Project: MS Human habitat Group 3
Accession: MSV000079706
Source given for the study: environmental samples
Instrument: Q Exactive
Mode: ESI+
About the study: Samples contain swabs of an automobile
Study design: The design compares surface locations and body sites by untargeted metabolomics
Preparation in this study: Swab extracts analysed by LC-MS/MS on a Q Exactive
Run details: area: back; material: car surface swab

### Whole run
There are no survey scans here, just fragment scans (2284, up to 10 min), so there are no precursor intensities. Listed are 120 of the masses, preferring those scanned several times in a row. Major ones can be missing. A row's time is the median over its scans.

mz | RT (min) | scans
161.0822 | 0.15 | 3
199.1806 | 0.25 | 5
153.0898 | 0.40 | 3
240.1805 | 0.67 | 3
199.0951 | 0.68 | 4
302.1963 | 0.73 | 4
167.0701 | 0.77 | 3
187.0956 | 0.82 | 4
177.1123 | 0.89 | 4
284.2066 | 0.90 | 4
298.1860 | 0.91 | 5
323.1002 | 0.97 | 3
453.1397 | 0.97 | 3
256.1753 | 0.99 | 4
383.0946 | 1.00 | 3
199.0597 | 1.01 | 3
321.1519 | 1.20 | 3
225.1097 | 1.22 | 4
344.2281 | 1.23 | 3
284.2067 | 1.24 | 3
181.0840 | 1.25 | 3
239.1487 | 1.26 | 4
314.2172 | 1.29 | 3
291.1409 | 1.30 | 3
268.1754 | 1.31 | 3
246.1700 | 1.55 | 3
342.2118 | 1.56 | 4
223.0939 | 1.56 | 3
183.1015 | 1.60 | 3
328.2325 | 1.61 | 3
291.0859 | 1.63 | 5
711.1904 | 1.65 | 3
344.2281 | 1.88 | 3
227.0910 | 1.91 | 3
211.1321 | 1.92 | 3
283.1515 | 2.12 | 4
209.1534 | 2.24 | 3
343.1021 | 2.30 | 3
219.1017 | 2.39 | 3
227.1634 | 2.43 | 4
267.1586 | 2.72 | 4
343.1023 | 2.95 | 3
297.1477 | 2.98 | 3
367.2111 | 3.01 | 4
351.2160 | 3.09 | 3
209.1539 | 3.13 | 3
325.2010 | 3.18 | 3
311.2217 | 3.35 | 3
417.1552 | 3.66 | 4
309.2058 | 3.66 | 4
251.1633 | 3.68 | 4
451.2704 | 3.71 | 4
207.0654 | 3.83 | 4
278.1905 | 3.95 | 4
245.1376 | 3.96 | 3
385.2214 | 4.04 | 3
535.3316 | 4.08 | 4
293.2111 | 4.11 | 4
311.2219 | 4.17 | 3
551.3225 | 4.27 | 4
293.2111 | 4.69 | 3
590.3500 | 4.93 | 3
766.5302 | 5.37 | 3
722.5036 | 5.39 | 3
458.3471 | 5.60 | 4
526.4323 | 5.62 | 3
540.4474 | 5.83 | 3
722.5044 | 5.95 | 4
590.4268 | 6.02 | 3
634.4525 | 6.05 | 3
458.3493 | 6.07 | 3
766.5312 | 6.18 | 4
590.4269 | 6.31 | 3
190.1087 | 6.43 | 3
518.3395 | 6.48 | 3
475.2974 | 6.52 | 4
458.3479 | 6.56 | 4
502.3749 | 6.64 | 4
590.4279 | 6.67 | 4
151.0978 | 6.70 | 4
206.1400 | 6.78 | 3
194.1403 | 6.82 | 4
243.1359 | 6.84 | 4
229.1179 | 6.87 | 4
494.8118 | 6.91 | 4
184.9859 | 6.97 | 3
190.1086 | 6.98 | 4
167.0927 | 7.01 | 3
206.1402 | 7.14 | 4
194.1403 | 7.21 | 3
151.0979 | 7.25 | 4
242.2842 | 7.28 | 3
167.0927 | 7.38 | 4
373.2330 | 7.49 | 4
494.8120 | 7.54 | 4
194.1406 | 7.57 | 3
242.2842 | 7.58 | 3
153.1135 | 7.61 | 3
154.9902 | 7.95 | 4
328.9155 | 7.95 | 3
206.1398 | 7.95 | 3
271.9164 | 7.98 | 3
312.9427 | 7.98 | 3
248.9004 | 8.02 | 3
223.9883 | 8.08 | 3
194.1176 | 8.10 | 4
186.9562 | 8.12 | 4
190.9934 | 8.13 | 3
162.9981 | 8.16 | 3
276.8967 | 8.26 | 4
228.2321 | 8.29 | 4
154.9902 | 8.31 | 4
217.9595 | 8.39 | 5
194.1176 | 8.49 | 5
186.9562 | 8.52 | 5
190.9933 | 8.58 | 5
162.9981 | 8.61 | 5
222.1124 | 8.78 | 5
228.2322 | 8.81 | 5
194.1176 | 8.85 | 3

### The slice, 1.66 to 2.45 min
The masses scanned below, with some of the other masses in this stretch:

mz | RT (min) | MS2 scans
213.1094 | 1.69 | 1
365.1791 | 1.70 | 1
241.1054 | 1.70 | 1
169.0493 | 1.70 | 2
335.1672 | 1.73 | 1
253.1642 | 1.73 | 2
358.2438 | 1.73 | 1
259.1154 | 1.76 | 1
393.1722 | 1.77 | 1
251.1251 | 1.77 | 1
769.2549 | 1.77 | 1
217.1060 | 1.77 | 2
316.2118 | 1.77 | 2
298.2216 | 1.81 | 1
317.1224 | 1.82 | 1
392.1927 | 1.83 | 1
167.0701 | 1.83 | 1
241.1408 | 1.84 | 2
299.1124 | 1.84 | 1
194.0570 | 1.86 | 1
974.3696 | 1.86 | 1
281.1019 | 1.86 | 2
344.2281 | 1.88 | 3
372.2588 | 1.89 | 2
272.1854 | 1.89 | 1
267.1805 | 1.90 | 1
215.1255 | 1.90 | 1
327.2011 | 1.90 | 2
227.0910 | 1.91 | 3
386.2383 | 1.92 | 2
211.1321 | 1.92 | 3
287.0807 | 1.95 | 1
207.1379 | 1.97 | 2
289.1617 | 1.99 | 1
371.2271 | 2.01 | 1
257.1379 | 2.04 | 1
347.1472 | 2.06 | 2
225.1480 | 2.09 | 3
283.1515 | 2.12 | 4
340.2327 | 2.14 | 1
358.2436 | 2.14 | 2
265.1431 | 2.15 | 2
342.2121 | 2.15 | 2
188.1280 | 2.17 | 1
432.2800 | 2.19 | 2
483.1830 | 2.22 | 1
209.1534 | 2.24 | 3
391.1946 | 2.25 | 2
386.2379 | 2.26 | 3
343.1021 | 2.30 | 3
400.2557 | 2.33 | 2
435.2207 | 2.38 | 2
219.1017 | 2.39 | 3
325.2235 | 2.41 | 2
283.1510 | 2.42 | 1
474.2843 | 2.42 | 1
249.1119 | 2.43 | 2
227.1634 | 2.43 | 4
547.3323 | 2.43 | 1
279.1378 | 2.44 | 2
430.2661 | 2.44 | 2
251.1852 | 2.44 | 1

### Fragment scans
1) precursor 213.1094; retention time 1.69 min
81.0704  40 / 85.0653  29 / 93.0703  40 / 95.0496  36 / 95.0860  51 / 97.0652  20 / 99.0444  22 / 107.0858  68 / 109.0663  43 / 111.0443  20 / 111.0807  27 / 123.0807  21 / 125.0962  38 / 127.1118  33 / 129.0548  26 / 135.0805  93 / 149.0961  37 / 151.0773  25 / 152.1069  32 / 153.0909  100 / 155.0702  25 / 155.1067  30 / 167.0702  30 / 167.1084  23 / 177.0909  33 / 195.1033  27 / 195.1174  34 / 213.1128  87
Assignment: Small ions: 85.0653 C5H9O+.

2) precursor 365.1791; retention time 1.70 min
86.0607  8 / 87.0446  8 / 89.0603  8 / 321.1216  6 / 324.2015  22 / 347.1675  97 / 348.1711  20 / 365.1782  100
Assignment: Small ions: 89.0603 C4H9O2+, 87.0446 C4H7O2+, 86.0607 C4H8NO+.

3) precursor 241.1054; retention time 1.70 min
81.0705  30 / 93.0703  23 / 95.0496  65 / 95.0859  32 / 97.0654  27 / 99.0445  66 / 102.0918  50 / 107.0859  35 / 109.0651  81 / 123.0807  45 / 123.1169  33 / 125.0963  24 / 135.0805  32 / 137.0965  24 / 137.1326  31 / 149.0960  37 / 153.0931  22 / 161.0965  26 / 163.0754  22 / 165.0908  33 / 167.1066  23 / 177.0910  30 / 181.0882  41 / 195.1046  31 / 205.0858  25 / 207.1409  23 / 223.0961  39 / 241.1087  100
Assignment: Tentative composition C12H17O5+. Confidence 0.83.
Fragment ions: 241.1087 C12H17O5+ (precursor); 223.0961 C12H15O4+ loss of H2O; 205.0858 C12H13O3+ loss of 2 H2O; 177.0910 C11H13O2+ loss of CH2O2 + H2O; 167.1066 C10H15O2+ loss of C2H2O3; 165.0908 C10H13O2+ loss of C2H4O3; 163.0754 C10H11O2+ loss of C2H6O3; 161.0965 C11H13O+ loss of CH4O4; 149.0960 C10H13O+ loss of C2H4O4; 137.0965 C9H13O+ loss of C3H4O4; 123.1169 C9H15+ loss of C3H2O5; 109.0651 C7H9O+ loss of C5H8O4; 107.0859 C8H11+ loss of C4H6O5; 99.0445 C5H7O2+ loss of C7H10O3; 97.0654 C6H9O+ loss of C6H8O4; 95.0859 C7H11+ loss of C5H6O5; 95.0496 C6H7O+ loss of C6H10O4; 93.0703 C7H9+ loss of C5H8O5; 81.0705 C6H9+ loss of C6H8O5

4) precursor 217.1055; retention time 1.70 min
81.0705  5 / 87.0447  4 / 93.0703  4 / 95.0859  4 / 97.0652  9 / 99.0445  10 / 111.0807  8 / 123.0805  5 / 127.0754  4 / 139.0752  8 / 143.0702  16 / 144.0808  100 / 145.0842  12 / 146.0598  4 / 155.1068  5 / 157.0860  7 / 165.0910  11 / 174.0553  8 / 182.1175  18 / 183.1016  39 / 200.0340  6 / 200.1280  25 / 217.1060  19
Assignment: Reads as inorganic or metal-containing ion. A better scan would help confirm this. Confidence 0.57.

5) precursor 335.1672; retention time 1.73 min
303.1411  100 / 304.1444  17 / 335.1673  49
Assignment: Tentative composition C13H28NaO8+. This ion alone may not settle the call. Confidence 0.62.
Fragment ions: 335.1673 C13H28NaO8+ (precursor); 303.1411 C12H24NaO7+ loss of CH4O

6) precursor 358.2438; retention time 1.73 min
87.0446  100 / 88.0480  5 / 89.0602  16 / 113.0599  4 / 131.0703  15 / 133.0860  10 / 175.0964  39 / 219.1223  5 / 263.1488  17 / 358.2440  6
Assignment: Small ions: 89.0602 C4H9O2+, 87.0446 C4H7O2+. Possible markers: 89.0602 (polyethylene glycol unit).

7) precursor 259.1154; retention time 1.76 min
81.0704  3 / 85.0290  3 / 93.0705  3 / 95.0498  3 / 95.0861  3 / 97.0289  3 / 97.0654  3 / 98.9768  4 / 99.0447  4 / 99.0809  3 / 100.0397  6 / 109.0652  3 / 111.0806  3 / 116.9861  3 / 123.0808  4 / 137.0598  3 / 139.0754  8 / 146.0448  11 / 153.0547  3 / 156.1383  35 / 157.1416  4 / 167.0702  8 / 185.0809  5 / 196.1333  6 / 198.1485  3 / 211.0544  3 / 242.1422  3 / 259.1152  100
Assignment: Small ions: 109.0652 C7H9O+, 100.0397 C4H6NO2+, 99.0809 C6H11O+, 97.0654 C6H9O+, 95.0861 C7H11+, 95.0498 C6H7O+, 93.0705 C7H9+, 81.0704 C6H9+.

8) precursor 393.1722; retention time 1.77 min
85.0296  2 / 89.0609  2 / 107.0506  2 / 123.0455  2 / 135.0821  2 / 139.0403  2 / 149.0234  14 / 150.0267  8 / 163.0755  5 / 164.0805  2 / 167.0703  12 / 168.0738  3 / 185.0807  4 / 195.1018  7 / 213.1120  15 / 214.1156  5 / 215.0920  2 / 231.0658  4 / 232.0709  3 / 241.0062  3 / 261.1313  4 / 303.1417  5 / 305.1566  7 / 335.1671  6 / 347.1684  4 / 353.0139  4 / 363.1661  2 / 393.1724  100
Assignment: Neutral losses: CH2O2 to 347.1684, C5H8O4 to 261.1313.

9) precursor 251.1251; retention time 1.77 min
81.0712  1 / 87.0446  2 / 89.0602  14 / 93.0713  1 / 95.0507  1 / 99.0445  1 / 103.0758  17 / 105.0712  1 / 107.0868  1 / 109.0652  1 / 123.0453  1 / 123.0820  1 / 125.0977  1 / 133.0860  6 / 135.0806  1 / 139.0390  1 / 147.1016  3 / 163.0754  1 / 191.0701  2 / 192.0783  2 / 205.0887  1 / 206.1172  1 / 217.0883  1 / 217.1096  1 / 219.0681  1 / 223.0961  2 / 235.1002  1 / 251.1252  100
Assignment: C12H20NaO4+; most likely C12H20O4 as [M+Na]+. No structure assigned. Confidence 0.82.
Fragment ions: 251.1252 C12H20NaO4+ (precursor); 163.0754 C10H11O2+; 147.1016 C7H15O3+ loss of C5H5NaO; 139.0390 C7H7O3+; 109.0652 C7H9O+ loss of C5H11NaO3; 103.0758 C5H11O2+ loss of C7H9NaO2; 99.0445 C5H7O2+ loss of C7H13NaO2; 89.0602 C4H9O2+ loss of C8H11NaO2; 87.0446 C4H7O2+ loss of C8H13NaO2

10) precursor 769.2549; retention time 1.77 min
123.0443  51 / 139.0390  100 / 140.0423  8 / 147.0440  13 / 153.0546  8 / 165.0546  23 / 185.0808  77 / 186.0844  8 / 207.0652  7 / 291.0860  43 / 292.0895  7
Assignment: Tentative composition C35H45O19+. Confidence 0.67.
Fragment ions: 291.0860 C15H15O6+; 207.0652 C11H11O4+; 185.0808 C9H13O4+; 165.0546 C9H9O3+; 153.0546 C8H9O3+; 147.0440 C9H7O2+; 139.0390 C7H7O3+; 123.0443 C7H7O2+

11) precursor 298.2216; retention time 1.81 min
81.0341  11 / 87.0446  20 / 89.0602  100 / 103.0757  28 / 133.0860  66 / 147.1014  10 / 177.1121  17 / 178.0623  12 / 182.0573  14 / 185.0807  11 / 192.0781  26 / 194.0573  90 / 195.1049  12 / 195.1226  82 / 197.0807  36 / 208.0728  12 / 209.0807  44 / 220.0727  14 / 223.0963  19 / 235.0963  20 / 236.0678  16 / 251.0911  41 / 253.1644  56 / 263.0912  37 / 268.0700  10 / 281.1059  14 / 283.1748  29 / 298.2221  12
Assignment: C13H32NO6+; most likely C13H28O6 as [M+NH4]+. No structure assigned. Some main peaks are unassigned, so the spectrum may be mixed.

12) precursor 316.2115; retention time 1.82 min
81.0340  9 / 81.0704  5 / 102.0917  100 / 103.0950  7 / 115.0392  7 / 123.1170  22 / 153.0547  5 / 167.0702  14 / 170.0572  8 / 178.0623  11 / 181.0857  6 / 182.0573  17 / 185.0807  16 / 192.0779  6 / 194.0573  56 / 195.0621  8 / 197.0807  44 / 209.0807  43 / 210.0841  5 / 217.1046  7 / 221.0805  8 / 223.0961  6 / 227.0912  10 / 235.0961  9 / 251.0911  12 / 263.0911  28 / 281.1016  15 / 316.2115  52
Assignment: The ion is C16H30NO5+. A better scan would help confirm this. Some main peaks are unassigned, so the spectrum may be mixed.

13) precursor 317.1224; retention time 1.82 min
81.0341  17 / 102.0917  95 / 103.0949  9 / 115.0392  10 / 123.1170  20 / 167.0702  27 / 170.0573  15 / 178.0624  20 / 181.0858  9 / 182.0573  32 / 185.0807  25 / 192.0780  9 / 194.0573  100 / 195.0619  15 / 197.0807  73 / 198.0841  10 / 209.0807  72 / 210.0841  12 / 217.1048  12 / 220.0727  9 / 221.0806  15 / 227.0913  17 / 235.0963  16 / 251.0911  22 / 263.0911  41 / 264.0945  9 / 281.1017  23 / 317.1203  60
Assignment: Neutral losses: 2 H2O to 281.1017, 3 H2O to 263.0911, C5H8O4 to 185.0807. Small ions: 123.1170 C9H15+, 115.0392 C5H7O3+, 102.0917 C5H12NO+, 81.0341 C5H5O+.

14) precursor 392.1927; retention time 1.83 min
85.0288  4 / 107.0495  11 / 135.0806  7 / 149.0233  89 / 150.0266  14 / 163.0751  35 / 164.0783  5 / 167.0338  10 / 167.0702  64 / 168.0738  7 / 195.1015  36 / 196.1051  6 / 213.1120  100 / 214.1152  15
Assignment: Tentatively Dihydrosyringin, COc1cc(CCCO)cc(OC)c1OC1OC(CO)C(O)C(O)C1O or a related isomer (C17H26O9, [M+NH4]+). Confidence 0.62.
Fragment ions: 213.1120 C11H17O4+ loss of C6H13NO5; 195.1015 C11H15O3+ loss of C6H15NO6; 167.0702 C9H11O3+; 167.0338 C8H7O4+; 163.0751 C10H11O2+; 149.0233 C8H5O3+; 107.0495 C7H7O+; 85.0288 C4H5O2+

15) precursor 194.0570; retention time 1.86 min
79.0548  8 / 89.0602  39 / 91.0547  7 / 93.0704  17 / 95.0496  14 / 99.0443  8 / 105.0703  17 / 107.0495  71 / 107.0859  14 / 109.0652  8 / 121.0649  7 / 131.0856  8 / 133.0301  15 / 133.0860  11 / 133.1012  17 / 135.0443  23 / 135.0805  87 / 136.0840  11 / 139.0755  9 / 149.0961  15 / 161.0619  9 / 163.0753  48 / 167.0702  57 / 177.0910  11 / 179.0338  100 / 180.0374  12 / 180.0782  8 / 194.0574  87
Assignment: Small ions: 99.0443 C5H7O2+, 95.0496 C6H7O+, 91.0547 C7H7+, 89.0602 C4H9O2+, 79.0548 C6H7+. Possible markers: 89.0602 (polyethylene glycol unit).

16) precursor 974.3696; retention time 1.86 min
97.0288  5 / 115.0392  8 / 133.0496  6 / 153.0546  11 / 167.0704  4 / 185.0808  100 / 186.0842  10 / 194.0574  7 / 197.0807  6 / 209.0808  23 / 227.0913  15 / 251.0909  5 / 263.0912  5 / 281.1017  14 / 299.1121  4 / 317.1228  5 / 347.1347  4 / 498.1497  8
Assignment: Tentative composition C40H64NO26+. Confidence 0.67.
Fragment ions: 498.1497 C36H20NO2+; 347.1347 C15H23O9+; 317.1228 C14H21O8+; 299.1121 C14H19O7+; 281.1017 C14H17O6+; 263.0912 C14H15O5+; 251.0909 C13H15O5+; 227.0913 C11H15O5+; 209.0808 C11H13O4+; 197.0807 C10H13O4+; 185.0808 C9H13O4+; 167.0704 C9H11O3+; 153.0546 C8H9O3+; 133.0496 C5H9O4+; 115.0392 C5H7O3+; 97.0288 C5H5O2+

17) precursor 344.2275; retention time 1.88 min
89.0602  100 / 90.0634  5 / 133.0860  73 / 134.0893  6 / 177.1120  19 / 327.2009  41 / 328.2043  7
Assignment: [M+NH4]+ of C14H30O8: heptaethylene glycol, OCCOCCOCCOCCOCCOCCOCCO. Confidence 0.96. Likely class: Organooxygen compounds.
Fragment ions: 327.2009 C14H31O8+ loss of NH3; 177.1120 C8H17O4+ (piece *CCOCCOCCOCCO); 89.0602 C4H9O2+ (piece *CCOCCO)
Ranked candidates for C14H30O8 [M+NH4]+: heptaethylene glycol, OCCOCCOCCOCCOCCOCCOCCO 0.96; other 0.04

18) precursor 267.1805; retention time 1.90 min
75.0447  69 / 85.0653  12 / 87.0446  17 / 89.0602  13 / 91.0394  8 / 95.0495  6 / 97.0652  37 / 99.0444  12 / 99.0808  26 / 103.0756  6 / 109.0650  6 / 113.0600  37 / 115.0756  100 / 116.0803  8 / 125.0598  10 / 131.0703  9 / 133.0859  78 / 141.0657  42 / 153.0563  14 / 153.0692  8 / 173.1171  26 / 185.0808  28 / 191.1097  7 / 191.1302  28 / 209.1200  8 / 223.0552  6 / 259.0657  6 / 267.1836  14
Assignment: Tentative composition C12H27O6+. Confidence 0.65.
Fragment ions: 267.1836 C12H27O6+ (precursor); 173.1171 C9H17O3+; 131.0703 C6H11O3+; 125.0598 C7H9O2+; 115.0756 C6H11O2+; 113.0600 C6H9O2+; 109.0650 C7H9O+; 103.0756 C5H11O2+ loss of C7H16O4; 99.0808 C6H11O+; 99.0444 C5H7O2+; 97.0652 C6H9O+; 95.0495 C6H7O+; 91.0394 C3H7O3+ loss of C9H20O3; 89.0602 C4H9O2+ loss of C8H18O4; 87.0446 C4H7O2+; 85.0653 C5H9O+; 75.0447 C3H7O2+ loss of C9H20O4

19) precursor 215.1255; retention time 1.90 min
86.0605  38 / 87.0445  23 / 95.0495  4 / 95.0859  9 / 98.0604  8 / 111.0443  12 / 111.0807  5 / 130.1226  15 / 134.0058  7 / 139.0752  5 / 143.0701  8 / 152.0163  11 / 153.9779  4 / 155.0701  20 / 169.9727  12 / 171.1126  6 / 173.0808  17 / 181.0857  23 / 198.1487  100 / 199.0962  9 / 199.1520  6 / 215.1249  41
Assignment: Tentative composition C9H20NaO4+. This ion alone may not settle the call. Some main peaks are unassigned, so the spectrum may be mixed.

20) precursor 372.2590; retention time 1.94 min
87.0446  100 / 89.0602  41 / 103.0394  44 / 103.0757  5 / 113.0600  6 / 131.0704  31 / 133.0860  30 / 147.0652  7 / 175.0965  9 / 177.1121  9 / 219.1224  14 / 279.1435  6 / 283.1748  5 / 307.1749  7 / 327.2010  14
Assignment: C16H38NO8+; most likely C16H34O8 as [M+NH4]+. No structure assigned. Confidence 0.80.
Fragment ions: 327.2010 C14H31O8+ loss of C2H7N; 283.1748 C12H27O7+ loss of C4H11NO; 177.1121 C8H17O4+; 175.0965 C8H15O4+; 147.0652 C6H11O4+; 131.0704 C6H11O3+; 113.0600 C6H9O2+; 103.0757 C5H11O2+; 103.0394 C4H7O3+; 89.0602 C4H9O2+; 87.0446 C4H7O2+
Ranked candidates for C16H34O8 [M+NH4]+: CCOCCOCCOCCOCCOCCOCCOCCO 0.13; other 0.87

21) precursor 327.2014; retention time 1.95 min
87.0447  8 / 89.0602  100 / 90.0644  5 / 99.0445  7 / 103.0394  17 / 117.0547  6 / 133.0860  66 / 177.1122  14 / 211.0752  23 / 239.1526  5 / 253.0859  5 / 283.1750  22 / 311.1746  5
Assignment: Elutes with scan 17, and the two masses fit one molecule, C14H30O8, as [M+NH4]+ there and [M+H]+ here. [M+H]+ of C14H30O8; probably heptaethylene glycol, OCCOCCOCCOCCOCCOCCOCCO or a near isomer. Confidence 0.79.
Fragment ions: 283.1750 C12H27O7+ loss of C2H4O; 177.1122 C8H17O4+ loss of C6H14O4; 117.0547 C5H9O3+; 103.0394 C4H7O3+; 99.0445 C5H7O2+; 89.0602 C4H9O2+; 87.0447 C4H7O2+
Ranked candidates for C14H30O8 [M+H]+: heptaethylene glycol, OCCOCCOCCOCCOCCOCCOCCO 0.49; other 0.51

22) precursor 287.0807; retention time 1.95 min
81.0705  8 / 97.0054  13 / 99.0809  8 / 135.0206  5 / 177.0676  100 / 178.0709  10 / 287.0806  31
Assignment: Likely CCC1(COP(C)(=O)OC)COP(C)(=O)OC1 (C9H20O6P2, [M+H]+). Confidence 0.78. Likely class: Organooxygen compounds.
Fragment ions: 287.0806 C9H21O6P2+ (precursor); 177.0676 C7H14O3P+ (piece *CC1(CC)COP(C)(=O)OC1); 135.0206 C4H8O3P+ loss of C5H13O3P; 99.0809 C6H11O+ loss of C3H10O5P2; 97.0054 CH6O3P+ loss of C8H15O3P; 81.0705 C6H9+
Ranked candidates for C9H20O6P2 [M+H]+: CCC1(COP(C)(=O)OC)COP(C)(=O)OC1 0.78; other 0.22

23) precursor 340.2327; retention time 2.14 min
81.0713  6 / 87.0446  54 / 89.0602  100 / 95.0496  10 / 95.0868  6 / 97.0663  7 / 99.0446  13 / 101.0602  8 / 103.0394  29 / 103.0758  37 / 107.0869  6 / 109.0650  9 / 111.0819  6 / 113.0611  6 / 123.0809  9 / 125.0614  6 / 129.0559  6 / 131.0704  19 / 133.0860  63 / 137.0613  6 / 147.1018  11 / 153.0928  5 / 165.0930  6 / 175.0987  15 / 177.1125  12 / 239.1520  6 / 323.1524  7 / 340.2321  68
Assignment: C15H34NO7+; most likely C15H30O7 as [M+NH4]+. No structure assigned. Confidence 0.89.
Fragment ions: 340.2321 C15H34NO7+ (precursor); 177.1125 C8H17O4+ loss of C7H17NO3; 175.0987 C11H13NO+•; 147.1018 C7H15O3+ loss of C8H19NO4; 131.0704 C6H11O3+; 109.0650 C7H9O+; 103.0758 C5H11O2+; 103.0394 C4H7O3+; 101.0602 C5H9O2+; 99.0446 C5H7O2+; 95.0496 C6H7O+; 89.0602 C4H9O2+; 87.0446 C4H7O2+

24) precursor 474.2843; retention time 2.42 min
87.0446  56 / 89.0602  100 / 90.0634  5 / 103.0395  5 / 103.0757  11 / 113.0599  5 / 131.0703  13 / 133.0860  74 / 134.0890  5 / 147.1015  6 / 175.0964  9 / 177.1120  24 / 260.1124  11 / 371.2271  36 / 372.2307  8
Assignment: Small ions: 103.0757 C5H11O2+, 103.0395 C4H7O3+, 89.0602 C4H9O2+, 87.0446 C4H7O2+. Possible markers: 89.0602 (polyethylene glycol unit).

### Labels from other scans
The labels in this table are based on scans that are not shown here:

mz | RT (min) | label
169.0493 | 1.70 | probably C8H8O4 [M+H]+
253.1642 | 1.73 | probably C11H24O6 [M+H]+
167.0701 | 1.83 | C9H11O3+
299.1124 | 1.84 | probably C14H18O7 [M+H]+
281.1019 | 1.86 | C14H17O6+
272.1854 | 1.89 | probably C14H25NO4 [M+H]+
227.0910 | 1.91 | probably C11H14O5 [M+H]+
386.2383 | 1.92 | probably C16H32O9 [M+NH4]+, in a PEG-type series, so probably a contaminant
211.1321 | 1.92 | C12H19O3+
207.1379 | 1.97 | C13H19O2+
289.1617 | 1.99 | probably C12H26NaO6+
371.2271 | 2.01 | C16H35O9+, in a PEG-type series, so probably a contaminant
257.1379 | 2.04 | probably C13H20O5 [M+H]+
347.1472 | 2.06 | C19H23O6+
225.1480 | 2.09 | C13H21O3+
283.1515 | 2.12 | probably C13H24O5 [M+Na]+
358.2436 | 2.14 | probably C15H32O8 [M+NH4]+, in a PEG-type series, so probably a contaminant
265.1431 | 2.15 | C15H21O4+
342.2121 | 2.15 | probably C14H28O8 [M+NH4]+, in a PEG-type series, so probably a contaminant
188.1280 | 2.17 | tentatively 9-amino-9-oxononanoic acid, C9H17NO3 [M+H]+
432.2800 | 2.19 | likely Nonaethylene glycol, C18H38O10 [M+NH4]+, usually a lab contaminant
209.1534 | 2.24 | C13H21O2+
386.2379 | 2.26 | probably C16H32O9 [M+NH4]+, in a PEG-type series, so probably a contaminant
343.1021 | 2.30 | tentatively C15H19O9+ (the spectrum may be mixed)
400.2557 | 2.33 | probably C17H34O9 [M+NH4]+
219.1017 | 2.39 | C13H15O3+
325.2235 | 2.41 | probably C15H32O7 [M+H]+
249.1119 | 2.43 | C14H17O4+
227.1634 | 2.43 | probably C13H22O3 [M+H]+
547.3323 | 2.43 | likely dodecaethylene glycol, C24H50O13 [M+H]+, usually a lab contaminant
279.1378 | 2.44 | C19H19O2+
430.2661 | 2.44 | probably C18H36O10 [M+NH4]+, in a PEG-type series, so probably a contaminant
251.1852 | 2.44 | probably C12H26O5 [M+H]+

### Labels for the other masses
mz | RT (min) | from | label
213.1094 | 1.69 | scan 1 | no label
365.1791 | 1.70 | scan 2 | no label
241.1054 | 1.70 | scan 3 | tentatively C12H17O5+
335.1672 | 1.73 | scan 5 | tentatively C13H28NaO8+
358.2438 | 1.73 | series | likely an ethoxylated polymer, one of a series with steps of C2H4O
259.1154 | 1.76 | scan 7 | no label
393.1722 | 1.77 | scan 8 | no label
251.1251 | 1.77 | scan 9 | probably C12H20O4 [M+Na]+
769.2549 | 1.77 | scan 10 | tentatively C35H45O19+
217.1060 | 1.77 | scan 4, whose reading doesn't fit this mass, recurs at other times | no label (perhaps background, or a peak's tail)
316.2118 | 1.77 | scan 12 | probably C16H30NO5+ (the spectrum may be mixed)
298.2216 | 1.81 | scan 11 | probably C13H28O6 [M+NH4]+ (the spectrum may be mixed)
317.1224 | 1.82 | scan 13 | no label
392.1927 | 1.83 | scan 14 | tentatively Dihydrosyringin or an isomer, C17H26O9 [M+NH4]+
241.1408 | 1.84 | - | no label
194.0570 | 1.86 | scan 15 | no label
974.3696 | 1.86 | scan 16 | tentatively C40H64NO26+
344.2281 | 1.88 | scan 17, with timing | probably [M+NH4]+ of the molecule that gives 327.2011 (likely heptaethylene glycol or an isomer), usually a lab contaminant
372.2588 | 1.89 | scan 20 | probably C16H34O8 [M+NH4]+, in a PEG-type series, so probably a contaminant
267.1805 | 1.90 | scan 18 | tentatively C12H27O6+
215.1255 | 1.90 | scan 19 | tentatively C9H20NaO4+ (the spectrum may be mixed)
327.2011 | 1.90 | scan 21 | likely heptaethylene glycol or an isomer, C14H30O8 [M+H]+, usually a lab contaminant
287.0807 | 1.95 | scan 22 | likely CCC1(COP(C)(=O)OC)COP(C)(=O)OC1, C9H20O6P2 [M+H]+, usually a lab contaminant
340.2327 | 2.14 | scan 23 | probably C15H30O7 [M+NH4]+
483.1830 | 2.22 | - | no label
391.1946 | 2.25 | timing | probably [M+Na]+ of the molecule that gives 386.2379 (C16H32O9), in a PEG-type series, so probably a contaminant
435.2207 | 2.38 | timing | probably [M+Na]+ of the molecule that gives 430.2661 (C18H36O10), in a PEG-type series, so probably a contaminant
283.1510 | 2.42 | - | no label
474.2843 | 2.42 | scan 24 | no label

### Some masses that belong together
- At 1.90 min, 2 masses probably come from one molecule, likely heptaethylene glycol or an isomer (C14H30O8), usually a lab contaminant: 327.2011 [M+H]+ and 344.2281 [M+NH4]+.
- At 2.26 min, 2 masses probably come from one molecule, C16H32O9, in a PEG-type series, so probably a contaminant: 386.2379 [M+NH4]+ and 391.1946 [M+Na]+.
- At 2.44 min, 2 masses probably come from one molecule, C18H36O10, in a PEG-type series, so probably a contaminant: 430.2661 [M+NH4]+ and 435.2207 [M+Na]+.